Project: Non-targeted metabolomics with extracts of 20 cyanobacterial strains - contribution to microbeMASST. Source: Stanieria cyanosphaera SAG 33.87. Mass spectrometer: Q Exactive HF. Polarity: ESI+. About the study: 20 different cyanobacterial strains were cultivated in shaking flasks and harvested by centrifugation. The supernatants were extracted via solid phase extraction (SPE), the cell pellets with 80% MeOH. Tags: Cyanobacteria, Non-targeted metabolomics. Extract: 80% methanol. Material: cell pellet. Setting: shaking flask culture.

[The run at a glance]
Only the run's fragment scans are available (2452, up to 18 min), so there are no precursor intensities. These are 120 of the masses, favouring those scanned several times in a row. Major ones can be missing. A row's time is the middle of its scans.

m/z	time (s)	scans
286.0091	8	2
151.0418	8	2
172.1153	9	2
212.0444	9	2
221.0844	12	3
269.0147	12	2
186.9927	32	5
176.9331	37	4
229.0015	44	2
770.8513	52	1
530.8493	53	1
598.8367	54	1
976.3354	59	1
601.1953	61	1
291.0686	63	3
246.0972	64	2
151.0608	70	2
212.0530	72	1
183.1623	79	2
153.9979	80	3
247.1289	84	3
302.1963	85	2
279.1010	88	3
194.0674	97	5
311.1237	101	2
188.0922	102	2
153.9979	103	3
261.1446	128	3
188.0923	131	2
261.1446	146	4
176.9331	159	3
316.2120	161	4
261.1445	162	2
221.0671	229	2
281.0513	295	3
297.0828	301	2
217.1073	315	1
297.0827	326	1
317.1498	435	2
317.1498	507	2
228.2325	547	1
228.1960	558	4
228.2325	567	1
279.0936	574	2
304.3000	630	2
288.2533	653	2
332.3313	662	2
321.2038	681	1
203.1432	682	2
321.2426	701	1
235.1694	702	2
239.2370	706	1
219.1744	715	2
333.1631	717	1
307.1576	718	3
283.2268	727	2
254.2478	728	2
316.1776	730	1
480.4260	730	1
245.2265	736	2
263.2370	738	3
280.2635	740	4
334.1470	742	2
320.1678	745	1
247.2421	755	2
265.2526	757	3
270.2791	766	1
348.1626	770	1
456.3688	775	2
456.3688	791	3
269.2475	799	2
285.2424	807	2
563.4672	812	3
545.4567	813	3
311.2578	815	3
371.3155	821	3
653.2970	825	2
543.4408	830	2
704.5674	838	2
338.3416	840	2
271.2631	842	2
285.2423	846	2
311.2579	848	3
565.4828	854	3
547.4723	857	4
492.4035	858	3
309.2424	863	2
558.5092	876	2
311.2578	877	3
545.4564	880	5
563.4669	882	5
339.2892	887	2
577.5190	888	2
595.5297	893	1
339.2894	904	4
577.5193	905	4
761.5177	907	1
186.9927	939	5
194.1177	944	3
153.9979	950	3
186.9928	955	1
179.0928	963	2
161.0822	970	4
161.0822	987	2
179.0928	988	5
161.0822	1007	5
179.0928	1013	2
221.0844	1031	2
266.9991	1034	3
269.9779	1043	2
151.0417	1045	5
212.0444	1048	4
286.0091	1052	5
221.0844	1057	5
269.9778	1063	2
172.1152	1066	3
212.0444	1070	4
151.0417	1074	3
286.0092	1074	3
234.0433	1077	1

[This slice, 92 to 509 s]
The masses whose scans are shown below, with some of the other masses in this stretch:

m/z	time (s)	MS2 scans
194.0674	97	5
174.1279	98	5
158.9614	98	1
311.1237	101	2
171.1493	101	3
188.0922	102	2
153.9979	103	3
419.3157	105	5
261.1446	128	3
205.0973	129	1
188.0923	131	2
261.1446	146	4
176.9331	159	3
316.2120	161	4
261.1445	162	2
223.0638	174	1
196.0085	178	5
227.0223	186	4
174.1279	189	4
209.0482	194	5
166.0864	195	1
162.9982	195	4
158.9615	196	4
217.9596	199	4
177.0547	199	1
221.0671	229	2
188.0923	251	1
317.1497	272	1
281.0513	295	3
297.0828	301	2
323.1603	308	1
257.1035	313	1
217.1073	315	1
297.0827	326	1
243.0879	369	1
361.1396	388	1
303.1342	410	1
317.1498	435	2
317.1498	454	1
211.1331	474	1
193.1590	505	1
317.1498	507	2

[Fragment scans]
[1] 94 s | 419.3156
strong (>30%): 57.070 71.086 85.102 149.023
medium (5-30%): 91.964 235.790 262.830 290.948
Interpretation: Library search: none. No confident formula. By mass alone: 85.102 C6H13+, 71.086 C5H11+, 57.070 C4H9+.

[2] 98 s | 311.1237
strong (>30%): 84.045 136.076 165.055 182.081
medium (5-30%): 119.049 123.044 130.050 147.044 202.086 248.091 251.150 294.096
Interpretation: [M+H]+, C14H18N2O6, NC(CCC(=O)NC(Cc1ccc(O)cc1)C(=O)O)C(=O)O, Glutamyltyrosine [level 2]. Class: Carboxylic acids and derivatives.

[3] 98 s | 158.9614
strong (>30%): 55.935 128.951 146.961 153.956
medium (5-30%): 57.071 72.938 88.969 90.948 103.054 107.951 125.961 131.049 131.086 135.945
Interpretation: Likely salt cluster ion.

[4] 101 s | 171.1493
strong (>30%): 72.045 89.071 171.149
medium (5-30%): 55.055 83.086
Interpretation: Ion C9H19N2O+, likely [M+H]+ of C9H18N2O; structure open.
Candidates for C9H18N2O [M+H]+, with the chance of each: 3-Cyclohexyl-1,1-dimethylurea, CN(C)C(=O)NC1CCCCC1 (28%) | not listed (72%)

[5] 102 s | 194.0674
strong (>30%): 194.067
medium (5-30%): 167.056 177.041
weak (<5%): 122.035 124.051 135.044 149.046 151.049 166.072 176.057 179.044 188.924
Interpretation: Ion C7H8N5O2+, likely [M+H]+ of C7H7N5O2; structure open. Class: Pteridines and derivatives.
Candidates for C7H7N5O2 [M+H]+, with the chance of each: 6-(hydroxymethyl)-2-imino-1H-pteridin-4-ol, N=c1nc(O)c2nc(CO)cnc2[nH]1 (43%) | 2-amino-3-methyl-5H-pteridine-4,6-dione, Cn1c(N)nc2ncc(=O)[nH]c2c1=O (8%) | 2-amino-7-methyl-3,5-dihydropteridine-4,6-dione, Cc1nc2[nH]c(=N)nc(O)c2[nH]c1=O (5%) | 2-amino-3-methyl-8H-pteridine-4,7-dione, Cn1c(N)nc2[nH]c(=O)cnc2c1=O (3%) | not listed (41%)

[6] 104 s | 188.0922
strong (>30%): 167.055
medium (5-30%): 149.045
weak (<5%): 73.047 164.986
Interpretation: Likely siloxane background ion.

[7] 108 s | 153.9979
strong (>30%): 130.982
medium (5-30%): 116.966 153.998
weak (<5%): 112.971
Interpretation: Likely inorganic or metal-containing ion.

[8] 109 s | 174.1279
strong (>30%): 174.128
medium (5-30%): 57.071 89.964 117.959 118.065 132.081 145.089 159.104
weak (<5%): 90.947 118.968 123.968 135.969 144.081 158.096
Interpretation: [M+H]+ of C12H15N; best candidate, uncertain: 2,2,4-Trimethyl-1,2-dihydroquinoline, CC1=CC(C)(C)Nc2ccccc21.
Candidates for C12H15N [M+H]+, with the chance of each: 2,2,4-Trimethyl-1,2-dihydroquinoline, CC1=CC(C)(C)Nc2ccccc21 (60%) | 3-tert-butyl-1H-indole, CC(C)(C)c1c[nH]c2ccccc12 (6%) | 2-tert-butyl-3H-indole, CC(C)(C)C1=Nc2ccccc2C1 (4%) | not listed (30%)

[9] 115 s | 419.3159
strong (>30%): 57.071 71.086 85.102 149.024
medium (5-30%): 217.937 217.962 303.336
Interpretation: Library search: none. Tentative formulas, best first: C26H43O4+, score 0.79. Top candidate: [M+H]+ of C26H42O4. By mass alone: 149.024 C8H5O3+, 85.102 C6H13+, 71.086 C5H11+.

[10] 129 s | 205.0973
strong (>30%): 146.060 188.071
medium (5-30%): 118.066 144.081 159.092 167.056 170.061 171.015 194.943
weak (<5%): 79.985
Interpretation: [M+H]+, C11H12N2O2, NC(Cc1c[nH]c2ccccc12)C(=O)O, Tryptophan [level 2] Could also be O=C(O)CNCc1c[nH]c2ccccc12. Compound class: Organoheterocyclic compounds > Indoles and derivatives.

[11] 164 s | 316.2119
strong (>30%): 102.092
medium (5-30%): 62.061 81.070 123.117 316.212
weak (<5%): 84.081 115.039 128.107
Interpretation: Ion C16H30NO5+, likely [M+H]+ of C16H29NO5; structure open. Class: Fatty Acyls.
Candidates for C16H29NO5 [M+H]+, with the chance of each: COC(=O)CCC(=O)OCCN1C(C)(C)CC(O)CC1(C)C (11%) | CC1(C)CC(OC(=O)CCCC(=O)O)CC(C)(C)N1CCO (in silico) (3%) | COC(=O)CCC(=O)OC1CC(C)(C)N(CCO)C(C)(C)C1 (in silico) (3%) | not listed (83%)

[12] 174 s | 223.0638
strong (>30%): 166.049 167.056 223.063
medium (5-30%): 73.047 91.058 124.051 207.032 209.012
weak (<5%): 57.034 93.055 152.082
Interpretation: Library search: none. No confident formula. By mass alone: 124.051 C5H6N3O+.

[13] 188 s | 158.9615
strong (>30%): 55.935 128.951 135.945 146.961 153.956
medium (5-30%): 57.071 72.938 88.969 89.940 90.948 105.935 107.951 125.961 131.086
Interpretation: Likely salt cluster ion.

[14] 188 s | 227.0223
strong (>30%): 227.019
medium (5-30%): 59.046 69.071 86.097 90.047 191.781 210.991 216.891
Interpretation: Likely inorganic or metal-containing ion. This scan alone may not settle the call.

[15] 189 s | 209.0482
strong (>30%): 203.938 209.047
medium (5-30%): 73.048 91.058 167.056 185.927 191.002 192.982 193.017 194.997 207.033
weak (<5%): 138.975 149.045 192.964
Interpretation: Likely inorganic or metal-containing ion. This scan alone may not settle the call.

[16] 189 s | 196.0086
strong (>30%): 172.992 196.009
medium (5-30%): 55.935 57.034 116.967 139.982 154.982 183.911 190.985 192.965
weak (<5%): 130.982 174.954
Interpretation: Likely inorganic or metal-containing ion.

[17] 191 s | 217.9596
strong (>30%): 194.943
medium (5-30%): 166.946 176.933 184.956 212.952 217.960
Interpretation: Likely inorganic or metal-containing ion.

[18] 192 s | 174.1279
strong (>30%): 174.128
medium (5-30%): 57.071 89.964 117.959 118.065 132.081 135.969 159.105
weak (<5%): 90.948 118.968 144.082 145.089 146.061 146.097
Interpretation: [M+H]+ of C12H15N; best candidate, uncertain: 2,2,4-Trimethyl-1,2-dihydroquinoline, CC1=CC(C)(C)Nc2ccccc21.
Candidates for C12H15N [M+H]+, with the chance of each: 2,2,4-Trimethyl-1,2-dihydroquinoline, CC1=CC(C)(C)Nc2ccccc21 (60%) | 3-tert-butyl-1H-indole, CC(C)(C)c1c[nH]c2ccccc12 (6%) | 2-tert-butyl-3H-indole, CC(C)(C)C1=Nc2ccccc2C1 (4%) | not listed (30%)

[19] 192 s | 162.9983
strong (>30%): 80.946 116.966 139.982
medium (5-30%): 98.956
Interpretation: Likely inorganic or metal-containing ion.

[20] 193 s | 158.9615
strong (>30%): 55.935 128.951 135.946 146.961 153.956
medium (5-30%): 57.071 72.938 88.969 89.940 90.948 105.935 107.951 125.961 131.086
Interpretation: Likely salt cluster ion.

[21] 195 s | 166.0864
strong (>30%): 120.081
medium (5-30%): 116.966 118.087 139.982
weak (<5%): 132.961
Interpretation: Neutral formula C9H11NO2 ([M+H]+); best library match Phenylalanine, SMILES NC(Cc1ccccc1)C(=O)O. Class: Organic acids and derivatives / Carboxylic acids and derivatives.

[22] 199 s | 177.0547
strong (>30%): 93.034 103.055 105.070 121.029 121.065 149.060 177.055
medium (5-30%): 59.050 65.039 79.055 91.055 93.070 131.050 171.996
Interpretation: Composition C10H9O3+; not identified further.
Candidates, with the chance of each: 4-oxatricyclo[5.2.2.02,6]undeca-2(6),8-diene-3,5-dione, O=C1OC(=O)C2=C1C1C=CC2CC1 as [M+H]+ (20%) | 9-oxapentacyclo[5.3.1.01,7.03,5.04,11]undecane-8,10-dione, O=C1OC(=O)C23CC4C5CC12C3C54 as [M+H]+ (8%) | 2-ethyl-4,10-dioxatricyclo[5.2.1.02,6]dec-8-ene-3,5-dione, CCC12C(=O)OC(=O)C1C1C=CC2O1 as [M+H-H2O]+ (4%) | not listed (68%)

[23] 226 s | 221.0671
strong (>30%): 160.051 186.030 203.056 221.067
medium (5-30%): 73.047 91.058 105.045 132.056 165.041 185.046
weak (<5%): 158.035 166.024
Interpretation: Level 2: 6-propionylpteridine-2,4(1H,3H)-dione | C9H8N4O3 | [M+H]+ | CCC(=O)c1cnc2[nH]c(=O)[nH]c(=O)c2n1. Class: Pteridines and derivatives.

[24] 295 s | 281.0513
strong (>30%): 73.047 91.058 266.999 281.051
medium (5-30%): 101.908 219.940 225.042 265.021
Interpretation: Likely siloxane background ion.

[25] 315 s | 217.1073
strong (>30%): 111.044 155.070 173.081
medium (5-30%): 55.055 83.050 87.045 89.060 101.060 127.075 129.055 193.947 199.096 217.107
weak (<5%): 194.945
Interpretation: [M+H]+ of C10H16O5; best candidate, uncertain: Lactone G (AA-DEG), O=C1CCCCC(=O)OCCOCCO1.
Candidates for C10H16O5 [M+H]+, with the chance of each: Lactone G (AA-DEG), O=C1CCCCC(=O)OCCOCCO1 (61%) | not listed (39%)

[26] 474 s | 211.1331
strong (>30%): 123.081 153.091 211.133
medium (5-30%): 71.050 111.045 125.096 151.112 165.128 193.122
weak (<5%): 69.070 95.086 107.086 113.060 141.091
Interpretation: Composition C12H19O3+; not identified further.

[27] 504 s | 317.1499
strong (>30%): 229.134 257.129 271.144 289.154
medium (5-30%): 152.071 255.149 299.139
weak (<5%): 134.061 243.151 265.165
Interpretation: Ion C17H21N2O4+, likely [M+H]+ of C17H20N2O4; structure open. Class: Tetrapyrroles and derivatives.
Candidates for C17H20N2O4 [M+H]+, with the chance of each: CCC1=C(C)C(=O)NC1=Cc1[nH]c(C=O)c(CCC(=O)O)c1C (in silico) (11%) | CCC1=C(C)C(=Cc2[nH]c(C=O)c(CCC(=O)O)c2C)NC1=O (in silico) (5%) | not listed (84%)

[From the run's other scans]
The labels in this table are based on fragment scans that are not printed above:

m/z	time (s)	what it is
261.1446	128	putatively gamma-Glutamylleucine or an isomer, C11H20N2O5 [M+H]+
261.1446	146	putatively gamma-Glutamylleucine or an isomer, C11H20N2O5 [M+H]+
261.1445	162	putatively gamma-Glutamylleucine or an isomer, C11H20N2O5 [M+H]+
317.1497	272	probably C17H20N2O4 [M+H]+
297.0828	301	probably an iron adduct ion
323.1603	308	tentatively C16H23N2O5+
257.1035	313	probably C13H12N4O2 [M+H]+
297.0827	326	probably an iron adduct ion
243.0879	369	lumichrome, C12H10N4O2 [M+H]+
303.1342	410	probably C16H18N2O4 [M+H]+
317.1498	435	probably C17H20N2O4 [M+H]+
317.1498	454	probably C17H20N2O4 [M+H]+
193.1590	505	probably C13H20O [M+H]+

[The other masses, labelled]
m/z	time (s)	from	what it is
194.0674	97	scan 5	probably C7H7N5O2 [M+H]+
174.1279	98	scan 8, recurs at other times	tentatively 2,2,4-Trimethyl-1,2-dihydroquinoline, C12H15N [M+H]+, usually a lab contaminant (perhaps background, or a peak's tail)
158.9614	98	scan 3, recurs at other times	probably a salt cluster ion (perhaps background, or a peak's tail)
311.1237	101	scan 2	putatively Glutamyltyrosine, C14H18N2O6 [M+H]+
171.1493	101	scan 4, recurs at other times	probably C9H18N2O [M+H]+ (perhaps background, or a peak's tail)
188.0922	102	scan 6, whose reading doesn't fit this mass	unknown
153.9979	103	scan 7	probably an inorganic or metal-containing ion
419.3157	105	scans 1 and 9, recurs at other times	unknown (perhaps background, or a peak's tail)
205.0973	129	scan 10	putatively Tryptophan or an isomer, C11H12N2O2 [M+H]+
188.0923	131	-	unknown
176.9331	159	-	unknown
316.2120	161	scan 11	probably C16H29NO5 [M+H]+
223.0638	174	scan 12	unknown
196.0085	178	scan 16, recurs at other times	probably an inorganic or metal-containing ion (perhaps background, or a peak's tail)
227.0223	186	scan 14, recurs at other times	probably an inorganic or metal-containing ion (perhaps background, or a peak's tail)
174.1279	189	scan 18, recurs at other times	tentatively 2,2,4-Trimethyl-1,2-dihydroquinoline, C12H15N [M+H]+, usually a lab contaminant (perhaps background, or a peak's tail)
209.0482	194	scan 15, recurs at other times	probably an inorganic or metal-containing ion (perhaps background, or a peak's tail)
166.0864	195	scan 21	putatively Phenylalanine, C9H11NO2 [M+H]+
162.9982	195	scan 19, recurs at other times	probably an inorganic or metal-containing ion (perhaps background, or a peak's tail)
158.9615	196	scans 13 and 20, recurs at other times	probably a salt cluster ion (perhaps background, or a peak's tail)
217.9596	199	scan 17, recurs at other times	probably an inorganic or metal-containing ion (perhaps background, or a peak's tail)
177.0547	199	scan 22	C10H9O3+
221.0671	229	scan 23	putatively 6-propionylpteridine-2,4(1H,3H)-dione, C9H8N4O3 [M+H]+
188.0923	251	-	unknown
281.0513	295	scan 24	probably a siloxane background ion
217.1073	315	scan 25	tentatively Lactone G (AA-DEG), C10H16O5 [M+H]+, usually a lab contaminant
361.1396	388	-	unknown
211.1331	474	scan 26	C12H19O3+
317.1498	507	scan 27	probably C17H20N2O4 [M+H]+